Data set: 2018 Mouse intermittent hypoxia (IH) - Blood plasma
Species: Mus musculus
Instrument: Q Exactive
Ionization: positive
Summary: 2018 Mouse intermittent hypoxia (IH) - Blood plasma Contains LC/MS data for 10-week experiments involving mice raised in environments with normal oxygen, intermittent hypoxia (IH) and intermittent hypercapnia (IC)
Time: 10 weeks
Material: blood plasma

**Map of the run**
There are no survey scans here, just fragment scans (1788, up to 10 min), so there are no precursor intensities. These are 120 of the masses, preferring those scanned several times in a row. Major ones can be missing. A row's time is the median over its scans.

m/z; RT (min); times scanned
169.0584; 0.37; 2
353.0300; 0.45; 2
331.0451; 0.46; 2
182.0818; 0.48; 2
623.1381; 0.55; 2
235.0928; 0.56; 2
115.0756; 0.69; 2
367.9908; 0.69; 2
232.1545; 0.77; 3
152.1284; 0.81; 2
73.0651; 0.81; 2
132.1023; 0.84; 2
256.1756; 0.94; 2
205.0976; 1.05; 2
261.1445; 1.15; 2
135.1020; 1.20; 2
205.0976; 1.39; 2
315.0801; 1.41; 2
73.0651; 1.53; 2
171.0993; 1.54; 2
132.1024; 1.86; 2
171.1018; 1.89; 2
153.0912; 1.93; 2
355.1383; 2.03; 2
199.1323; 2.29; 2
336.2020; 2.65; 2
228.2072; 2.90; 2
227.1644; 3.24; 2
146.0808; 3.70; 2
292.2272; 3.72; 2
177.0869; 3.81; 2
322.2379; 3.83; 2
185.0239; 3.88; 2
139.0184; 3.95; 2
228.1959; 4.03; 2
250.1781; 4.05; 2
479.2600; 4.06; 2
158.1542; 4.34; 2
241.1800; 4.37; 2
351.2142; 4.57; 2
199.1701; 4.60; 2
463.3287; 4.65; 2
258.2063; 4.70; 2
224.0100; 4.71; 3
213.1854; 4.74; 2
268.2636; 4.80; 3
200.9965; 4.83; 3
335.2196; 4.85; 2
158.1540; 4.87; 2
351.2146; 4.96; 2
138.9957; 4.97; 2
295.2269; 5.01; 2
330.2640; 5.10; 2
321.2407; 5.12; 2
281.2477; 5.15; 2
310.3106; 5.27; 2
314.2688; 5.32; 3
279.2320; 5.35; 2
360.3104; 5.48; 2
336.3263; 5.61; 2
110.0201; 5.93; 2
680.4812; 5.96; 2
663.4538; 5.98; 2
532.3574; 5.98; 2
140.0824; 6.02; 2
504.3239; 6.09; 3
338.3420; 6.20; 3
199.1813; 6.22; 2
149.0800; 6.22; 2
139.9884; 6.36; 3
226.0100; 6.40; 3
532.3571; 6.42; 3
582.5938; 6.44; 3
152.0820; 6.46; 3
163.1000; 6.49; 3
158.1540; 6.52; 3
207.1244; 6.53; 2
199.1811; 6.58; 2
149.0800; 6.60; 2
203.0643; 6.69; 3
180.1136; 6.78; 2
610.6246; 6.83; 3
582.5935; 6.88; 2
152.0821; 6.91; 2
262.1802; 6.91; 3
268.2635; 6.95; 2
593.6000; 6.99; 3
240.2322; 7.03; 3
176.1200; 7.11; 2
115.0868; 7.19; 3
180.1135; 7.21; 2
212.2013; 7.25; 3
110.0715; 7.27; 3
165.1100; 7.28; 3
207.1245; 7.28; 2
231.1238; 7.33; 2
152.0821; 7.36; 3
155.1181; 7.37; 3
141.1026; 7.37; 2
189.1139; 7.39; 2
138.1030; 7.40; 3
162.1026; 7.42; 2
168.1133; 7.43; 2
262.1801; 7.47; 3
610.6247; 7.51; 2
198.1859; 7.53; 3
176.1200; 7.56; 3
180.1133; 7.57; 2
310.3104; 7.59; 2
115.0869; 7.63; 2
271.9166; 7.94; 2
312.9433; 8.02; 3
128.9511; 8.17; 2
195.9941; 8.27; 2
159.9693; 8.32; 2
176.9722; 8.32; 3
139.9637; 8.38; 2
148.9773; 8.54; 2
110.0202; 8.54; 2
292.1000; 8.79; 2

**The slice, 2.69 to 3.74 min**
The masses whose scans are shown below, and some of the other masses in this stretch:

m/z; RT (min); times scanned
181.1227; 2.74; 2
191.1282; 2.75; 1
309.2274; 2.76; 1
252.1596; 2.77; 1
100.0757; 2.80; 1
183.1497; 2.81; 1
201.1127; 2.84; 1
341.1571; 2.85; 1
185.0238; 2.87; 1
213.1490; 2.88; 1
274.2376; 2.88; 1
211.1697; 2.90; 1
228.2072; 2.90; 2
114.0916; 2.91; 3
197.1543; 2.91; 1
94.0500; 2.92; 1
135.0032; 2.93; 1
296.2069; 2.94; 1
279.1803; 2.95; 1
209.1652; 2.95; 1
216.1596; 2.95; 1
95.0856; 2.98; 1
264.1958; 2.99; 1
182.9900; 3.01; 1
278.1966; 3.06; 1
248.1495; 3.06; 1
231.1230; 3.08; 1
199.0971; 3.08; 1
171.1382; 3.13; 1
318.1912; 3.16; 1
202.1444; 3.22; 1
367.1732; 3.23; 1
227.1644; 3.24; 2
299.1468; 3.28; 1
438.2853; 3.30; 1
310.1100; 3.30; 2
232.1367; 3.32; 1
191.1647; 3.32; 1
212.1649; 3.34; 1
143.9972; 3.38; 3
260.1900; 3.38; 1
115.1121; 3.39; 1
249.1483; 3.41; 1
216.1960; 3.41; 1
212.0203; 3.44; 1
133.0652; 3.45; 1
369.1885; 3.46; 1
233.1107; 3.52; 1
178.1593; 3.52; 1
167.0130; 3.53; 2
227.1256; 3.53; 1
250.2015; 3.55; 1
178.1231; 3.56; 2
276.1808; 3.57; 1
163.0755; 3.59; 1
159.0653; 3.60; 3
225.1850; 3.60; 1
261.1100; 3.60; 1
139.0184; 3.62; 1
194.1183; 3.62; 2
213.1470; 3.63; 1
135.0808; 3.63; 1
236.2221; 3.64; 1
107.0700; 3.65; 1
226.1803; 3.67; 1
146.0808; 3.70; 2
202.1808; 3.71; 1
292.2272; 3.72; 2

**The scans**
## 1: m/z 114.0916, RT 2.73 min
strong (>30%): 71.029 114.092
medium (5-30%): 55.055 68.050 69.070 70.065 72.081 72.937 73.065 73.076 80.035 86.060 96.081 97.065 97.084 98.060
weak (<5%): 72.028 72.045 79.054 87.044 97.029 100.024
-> Ion C6H12NO+, likely [M+H]+ of C6H11NO; structure open.

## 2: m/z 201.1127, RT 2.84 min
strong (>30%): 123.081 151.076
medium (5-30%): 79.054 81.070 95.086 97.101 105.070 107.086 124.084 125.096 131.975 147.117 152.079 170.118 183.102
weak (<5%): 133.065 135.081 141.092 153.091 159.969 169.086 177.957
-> Ion C10H17O4+, likely [M+H]+ of C10H16O4; structure open.
Assigned peaks:
  183.102 C10H15O3+ (H2O lost)
  151.076 C9H11O2+
  141.092 C8H13O2+ (C2H4O2 lost)
  133.065 C9H9O+
  125.096 C8H13O+ (C2H4O3 lost)
  123.081 C8H11O+ (C2H6O3 lost)
  107.086 C8H11+ (C2H6O4 lost)
  105.070 C8H9+
  97.101 C7H13+
  95.086 C7H11+
  81.070 C6H9+
  79.054 C6H7+
Ranked candidates for C10H16O4 [M+H]+:
  COC(=O)C1C(CC=O)CC(O)C1C, p=13%
  COC(=O)C1CC2CCC1C(O)C2O, p=5%
  2-(4-methoxycarbonylcyclohexyl)acetic acid, COC(=O)C1CCC(CC(=O)O)CC1, p=4%
  methyl 5-(5-oxooxolan-2-yl)pentanoate, COC(=O)CCCCC1CCC(=O)O1, p=3%
  none of these, p=75%

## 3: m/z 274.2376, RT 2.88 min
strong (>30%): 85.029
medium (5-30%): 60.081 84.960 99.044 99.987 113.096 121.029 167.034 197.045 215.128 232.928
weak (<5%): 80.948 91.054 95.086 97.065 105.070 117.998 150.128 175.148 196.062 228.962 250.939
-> Tentative composition C15H32NO3+.
Assigned peaks:
  113.096 C7H13O+
  99.044 C5H7O2+
  85.029 C4H5O2+
  60.081 C3H10N+

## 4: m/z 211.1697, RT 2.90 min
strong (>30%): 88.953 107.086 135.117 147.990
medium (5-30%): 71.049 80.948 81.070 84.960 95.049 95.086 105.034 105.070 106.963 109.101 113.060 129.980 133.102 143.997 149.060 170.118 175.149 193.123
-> Ion C13H23O2+, likely [M+H]+ of C13H22O2; structure open.

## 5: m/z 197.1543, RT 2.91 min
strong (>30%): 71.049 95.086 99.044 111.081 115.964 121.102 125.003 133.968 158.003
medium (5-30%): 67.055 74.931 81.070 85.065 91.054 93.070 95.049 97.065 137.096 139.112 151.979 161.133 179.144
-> Ion formula C12H21O2+; adduct and structure open.
Assigned peaks:
  179.144 C12H19O+ (H2O lost)
  161.133 C12H17+ (2 H2O lost)
  139.112 C9H15O+ (C3H6O lost)
  137.096 C9H13O+ (C3H8O lost)
  121.102 C9H13+ (C3H8O2 lost)
  111.081 C7H11O+ (C5H10O lost)
  99.044 C5H7O2+ (C7H14 lost)
  97.065 C6H9O+
  95.086 C7H11+
  95.049 C6H7O+
  93.070 C7H9+
  91.054 C7H7+
  85.065 C5H9O+
  81.070 C6H9+
  71.049 C4H7O+
  67.055 C5H7+

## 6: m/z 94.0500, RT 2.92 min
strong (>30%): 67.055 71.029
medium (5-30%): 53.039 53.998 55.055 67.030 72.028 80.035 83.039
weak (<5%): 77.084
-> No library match. No confident formula.

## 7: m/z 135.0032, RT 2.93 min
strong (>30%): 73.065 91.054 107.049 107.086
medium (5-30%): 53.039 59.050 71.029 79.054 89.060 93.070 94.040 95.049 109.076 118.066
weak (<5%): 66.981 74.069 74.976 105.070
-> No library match. No confident formula.

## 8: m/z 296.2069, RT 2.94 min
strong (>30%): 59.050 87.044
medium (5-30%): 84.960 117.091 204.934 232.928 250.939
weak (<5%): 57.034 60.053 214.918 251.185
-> Ion C13H30NO6+, likely [M+NH4]+ of C13H26O6; structure open.
Assigned peaks:
  117.091 C6H13O2+
  87.044 C4H7O2+
  59.050 C3H7O+
  57.034 C3H5O+
Ranked candidates for C13H26O6 [M+NH4]+:
  CC(COC(C)COC(C)COC(C)CO)OC=O (in silico), p=9%
  CC(O)COC(C)COC(C)COC(C)COC=O (in silico), p=6%
  none of these, p=85%

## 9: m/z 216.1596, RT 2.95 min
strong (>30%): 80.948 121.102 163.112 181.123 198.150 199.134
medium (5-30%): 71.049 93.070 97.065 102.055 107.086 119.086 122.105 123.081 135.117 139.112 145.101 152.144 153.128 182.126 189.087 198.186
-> Ion formula C11H22NO3+; adduct and structure open.
Assigned peaks:
  199.134 C11H19O3+ (NH3 lost)
  198.150 C11H20NO2+ (H2O lost)
  181.123 C11H17O2+ (H2O + NH3 lost)
  163.112 C11H15O+ (2 H2O + NH3 lost)
  153.128 C10H17O+ (CH5NO2 lost)
  152.144 C10H18N+ (CH2O2 + H2O lost)
  145.101 C11H13+
  139.112 C9H15O+ (C2H7NO2 lost)
  135.117 C10H15+
  123.081 C8H11O+
  121.102 C9H13+
  119.086 C9H11+
  107.086 C8H11+
  97.065 C6H9O+
  93.070 C7H9+
  71.049 C4H7O+

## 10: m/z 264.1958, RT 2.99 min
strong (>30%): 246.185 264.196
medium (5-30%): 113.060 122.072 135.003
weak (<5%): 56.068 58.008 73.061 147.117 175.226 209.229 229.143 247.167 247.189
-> Ion formula C16H26NO2+; adduct and structure open.
Assigned peaks:
  264.196 C16H26NO2+ precursor
  246.185 C16H24NO+ (H2O lost)
  147.117 C11H15+
  113.060 C6H9O2+
Ranked candidates for C16H25NO2 [M+H]+:
  Fawcettimine, CC1CC2CC(=O)C3CCCN4CCCC23C4(O)C1, p=16%
  Lycodoline, CC1CC2CC(=O)C3CCCN4CCCC2(O)C34C1, p=15%
  Annofoline, CC1CC23C4CCCN2CCCC3C(CC4O)C1=O, p=4%
  none of these, p=65%

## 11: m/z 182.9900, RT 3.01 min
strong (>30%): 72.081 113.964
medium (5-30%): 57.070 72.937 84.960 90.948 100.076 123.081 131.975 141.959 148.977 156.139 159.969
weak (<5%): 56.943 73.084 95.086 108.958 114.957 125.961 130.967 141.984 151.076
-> Likely inorganic or metal-containing ion. This scan alone may not settle the call.

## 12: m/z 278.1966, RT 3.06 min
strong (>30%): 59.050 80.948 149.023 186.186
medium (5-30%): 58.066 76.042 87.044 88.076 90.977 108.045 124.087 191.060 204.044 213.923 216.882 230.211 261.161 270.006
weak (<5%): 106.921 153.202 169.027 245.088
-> Tentative composition C13H28NO5+. Another ion of the same compound would help confirm this.

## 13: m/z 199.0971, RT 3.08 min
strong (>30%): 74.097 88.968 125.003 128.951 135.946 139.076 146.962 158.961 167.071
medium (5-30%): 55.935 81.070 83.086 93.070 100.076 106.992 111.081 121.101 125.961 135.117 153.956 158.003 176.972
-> Tentative composition C10H15O4+. Much of the strong signal is not assigned to this ion.

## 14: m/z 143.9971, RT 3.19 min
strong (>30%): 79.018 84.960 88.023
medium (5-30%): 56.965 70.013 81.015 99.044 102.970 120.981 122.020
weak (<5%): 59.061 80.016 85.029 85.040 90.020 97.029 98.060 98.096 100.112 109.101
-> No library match. No confident formula. Fragments with one fitting formula: 79.018 C5H3O+.

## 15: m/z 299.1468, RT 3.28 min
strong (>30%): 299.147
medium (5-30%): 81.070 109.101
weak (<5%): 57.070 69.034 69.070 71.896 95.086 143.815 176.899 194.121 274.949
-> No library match. Ranked ion formulas (unconfirmed): C19H23OS+ 0.20; C13H24NaO6+ 0.09. Fragments with one fitting formula: 109.101 C8H13+, 95.086 C7H11+, 81.070 C6H9+, 69.070 C5H9+, 69.034 C4H5O+, 57.070 C4H9+.

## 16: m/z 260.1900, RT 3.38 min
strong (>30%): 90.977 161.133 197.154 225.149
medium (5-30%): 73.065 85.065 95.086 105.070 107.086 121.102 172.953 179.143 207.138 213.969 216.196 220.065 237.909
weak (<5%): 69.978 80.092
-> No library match. No confident formula. Fragments with one fitting formula: 95.086 C7H11+.

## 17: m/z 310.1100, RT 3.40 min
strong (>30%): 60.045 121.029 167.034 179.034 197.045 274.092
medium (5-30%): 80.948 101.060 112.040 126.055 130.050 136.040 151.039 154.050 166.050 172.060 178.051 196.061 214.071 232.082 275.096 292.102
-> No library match. No confident formula. Fragments with one fitting formula: 154.050 C7H8NO3+, 130.050 C5H8NO3+, 126.055 C6H8NO2+, 112.040 C5H6NO2+, 101.060 C5H9O2+, 60.045 C2H6NO+.

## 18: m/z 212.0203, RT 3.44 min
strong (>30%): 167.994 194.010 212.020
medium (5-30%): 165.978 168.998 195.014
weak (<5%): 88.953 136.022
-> [M+H]+ of C9H9NOS2, probably 2-(1,3-benzothiazol-2-ylsulfanyl)ethanol, OCCSc1nc2ccccc2s1. Class: Benzothiazoles.
Assigned peaks:
  212.020 C9H10NOS2+ precursor
  194.010 C9H8NS2+ (H2O lost)
  167.994 C7H6NS2+ (C2H4O lost)
  165.978 C7H4NS2+ (C2H6O lost)
  136.022 C7H6NS+ (piece *c1nc2ccccc2s1)
Ranked candidates for C9H9NOS2 [M+H]+:
  2-(1,3-benzothiazol-2-ylsulfanyl)ethanol, OCCSc1nc2ccccc2s1, p=79%
  none of these, p=21%

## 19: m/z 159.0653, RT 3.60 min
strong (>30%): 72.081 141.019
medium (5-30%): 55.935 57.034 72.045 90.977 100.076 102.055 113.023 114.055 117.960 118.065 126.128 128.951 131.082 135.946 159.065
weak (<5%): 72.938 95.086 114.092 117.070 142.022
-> Ion formula C7H11O4+; adduct and structure open. Possibly formed in the source. Much of the strong signal is not assigned to this ion.

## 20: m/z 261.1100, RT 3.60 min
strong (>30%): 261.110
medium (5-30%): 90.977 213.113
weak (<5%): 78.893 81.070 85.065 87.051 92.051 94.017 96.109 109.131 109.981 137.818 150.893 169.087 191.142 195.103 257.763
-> Tentative composition C13H18NaO4+. Another ion of the same compound would help confirm this.

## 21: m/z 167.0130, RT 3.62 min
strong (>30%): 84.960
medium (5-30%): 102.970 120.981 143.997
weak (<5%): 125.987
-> Likely inorganic or metal-containing ion.

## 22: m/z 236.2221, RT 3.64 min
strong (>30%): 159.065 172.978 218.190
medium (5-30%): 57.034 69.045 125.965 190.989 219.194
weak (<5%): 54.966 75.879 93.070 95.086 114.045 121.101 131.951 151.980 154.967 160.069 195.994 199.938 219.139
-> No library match. No confident formula.

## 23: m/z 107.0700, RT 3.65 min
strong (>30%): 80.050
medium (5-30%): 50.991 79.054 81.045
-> Ion formula C4H11O3+; adduct and structure open. This scan alone may not settle the call. Much of the strong signal is not assigned to this ion.

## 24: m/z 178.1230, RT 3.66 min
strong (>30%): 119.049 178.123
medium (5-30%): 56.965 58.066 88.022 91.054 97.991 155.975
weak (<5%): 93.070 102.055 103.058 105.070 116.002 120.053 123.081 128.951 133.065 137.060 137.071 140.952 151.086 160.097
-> Ion C11H16NO+, likely [M+H]+ of C11H15NO; structure open. This scan alone may not settle the call.
Assigned peaks:
  178.123 C11H16NO+ precursor
  133.065 C9H9O+ (C2H7N lost)
  123.081 C8H11O+ (C3H5N lost)
  119.049 C8H7O+ (C3H9N lost)
  105.070 C8H9+ (C3H7NO lost)
  93.070 C7H9+ (C4H7NO lost)
  91.054 C7H7+ (C4H9NO lost)
  58.066 C3H8N+

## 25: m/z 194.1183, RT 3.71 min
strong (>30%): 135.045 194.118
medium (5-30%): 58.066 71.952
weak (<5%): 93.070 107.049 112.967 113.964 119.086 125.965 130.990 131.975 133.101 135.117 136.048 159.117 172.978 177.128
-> Ion C11H16NO2+, likely [M]+ of C11H16NO2; structure open.
Assigned peaks:
  194.118 C11H16NO2+ precursor
  135.045 C8H7O2+ (C3H9N lost)
  119.086 C9H11+ (C2H5NO2 lost)
  107.049 C7H7O+ (C4H9NO lost)
  58.066 C3H8N+
Ranked candidates for C11H16NO2 [M]+:
  (4-carboxyphenyl)methyl-trimethylazanium, C[N+](C)(C)Cc1ccc(C(=O)O)cc1, p=48%
  (3-carboxyphenyl)methyl-trimethylazanium, C[N+](C)(C)Cc1cccc(C(=O)O)c1, p=3%
  none of these, p=49%

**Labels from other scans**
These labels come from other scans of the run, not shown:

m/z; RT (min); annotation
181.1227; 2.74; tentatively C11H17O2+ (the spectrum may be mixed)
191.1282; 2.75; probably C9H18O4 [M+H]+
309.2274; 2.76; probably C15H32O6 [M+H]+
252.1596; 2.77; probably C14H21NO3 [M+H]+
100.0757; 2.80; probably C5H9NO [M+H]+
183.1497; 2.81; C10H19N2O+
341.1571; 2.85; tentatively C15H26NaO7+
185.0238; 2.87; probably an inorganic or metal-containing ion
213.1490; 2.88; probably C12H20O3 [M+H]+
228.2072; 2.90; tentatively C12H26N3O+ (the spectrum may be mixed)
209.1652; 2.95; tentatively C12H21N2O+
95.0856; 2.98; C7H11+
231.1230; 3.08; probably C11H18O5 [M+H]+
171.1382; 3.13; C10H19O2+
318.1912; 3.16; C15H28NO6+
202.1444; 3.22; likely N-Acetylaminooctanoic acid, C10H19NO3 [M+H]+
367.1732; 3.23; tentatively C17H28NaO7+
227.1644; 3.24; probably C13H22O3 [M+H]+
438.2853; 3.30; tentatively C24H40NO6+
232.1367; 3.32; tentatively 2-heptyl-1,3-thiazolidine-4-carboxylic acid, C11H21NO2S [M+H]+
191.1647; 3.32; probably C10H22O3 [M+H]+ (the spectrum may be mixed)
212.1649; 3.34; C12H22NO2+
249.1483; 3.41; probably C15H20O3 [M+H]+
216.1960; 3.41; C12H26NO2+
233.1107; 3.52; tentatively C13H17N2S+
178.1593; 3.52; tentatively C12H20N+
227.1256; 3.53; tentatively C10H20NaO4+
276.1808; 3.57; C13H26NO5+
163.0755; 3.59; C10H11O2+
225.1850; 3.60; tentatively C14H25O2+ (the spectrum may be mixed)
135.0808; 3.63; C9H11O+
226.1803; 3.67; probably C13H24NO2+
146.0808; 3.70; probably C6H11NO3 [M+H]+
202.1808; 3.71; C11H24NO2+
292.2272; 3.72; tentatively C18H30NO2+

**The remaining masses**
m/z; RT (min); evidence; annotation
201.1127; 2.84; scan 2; probably C10H16O4 [M+H]+
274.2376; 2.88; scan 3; tentatively C15H32NO3+
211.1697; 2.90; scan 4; probably C13H22O2 [M+H]+
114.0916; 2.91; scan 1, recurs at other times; probably C6H11NO [M+H]+ (perhaps background, or a peak's tail)
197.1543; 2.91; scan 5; C12H21O2+
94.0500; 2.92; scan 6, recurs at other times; unknown (perhaps background, or a peak's tail)
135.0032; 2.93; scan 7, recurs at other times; unknown (perhaps background, or a peak's tail)
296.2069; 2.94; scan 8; probably C13H26O6 [M+NH4]+
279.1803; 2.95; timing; probably [M+H]+ of the molecule that gives 296.2069 (C13H26O6)
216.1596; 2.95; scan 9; C11H22NO3+
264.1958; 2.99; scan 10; C16H26NO2+
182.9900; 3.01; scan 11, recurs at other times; probably an inorganic or metal-containing ion (perhaps background, or a peak's tail)
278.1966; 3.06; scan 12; tentatively C13H28NO5+
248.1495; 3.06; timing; probably [M+NH4]+ of the molecule that gives 231.1230 (C11H18O5)
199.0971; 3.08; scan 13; tentatively C10H15O4+ (the spectrum may be mixed)
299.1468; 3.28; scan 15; unknown
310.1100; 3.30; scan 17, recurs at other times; unknown (perhaps background, or a peak's tail)
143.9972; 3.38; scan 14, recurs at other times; unknown (perhaps background, or a peak's tail)
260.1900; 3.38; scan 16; unknown
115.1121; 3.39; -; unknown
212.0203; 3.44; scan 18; likely 2-(1,3-benzothiazol-2-ylsulfanyl)ethanol, C9H9NOS2 [M+H]+, usually a lab contaminant
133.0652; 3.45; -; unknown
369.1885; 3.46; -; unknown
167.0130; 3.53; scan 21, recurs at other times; probably an inorganic or metal-containing ion (perhaps background, or a peak's tail)
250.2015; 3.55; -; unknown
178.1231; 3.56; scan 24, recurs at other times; probably C11H15NO [M+H]+ (perhaps background, or a peak's tail)
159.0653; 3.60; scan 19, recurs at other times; probably C7H11O4+ (the spectrum may be mixed) (perhaps background, or a peak's tail)
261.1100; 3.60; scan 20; tentatively C13H18NaO4+
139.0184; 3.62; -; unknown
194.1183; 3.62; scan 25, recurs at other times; probably C11H16NO2 [M]+ (perhaps background, or a peak's tail)
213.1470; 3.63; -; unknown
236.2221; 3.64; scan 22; unknown
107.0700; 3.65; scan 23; probably C4H11O3+ (the spectrum may be mixed)

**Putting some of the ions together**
- At 2.94 min, 2 masses probably come from one molecule, C13H26O6: 296.2069 [M+NH4]+ and 279.1803 [M+H]+.
- At 3.08 min, 2 masses probably come from one molecule, C11H18O5: 231.1230 [M+H]+ and 248.1495 [M+NH4]+.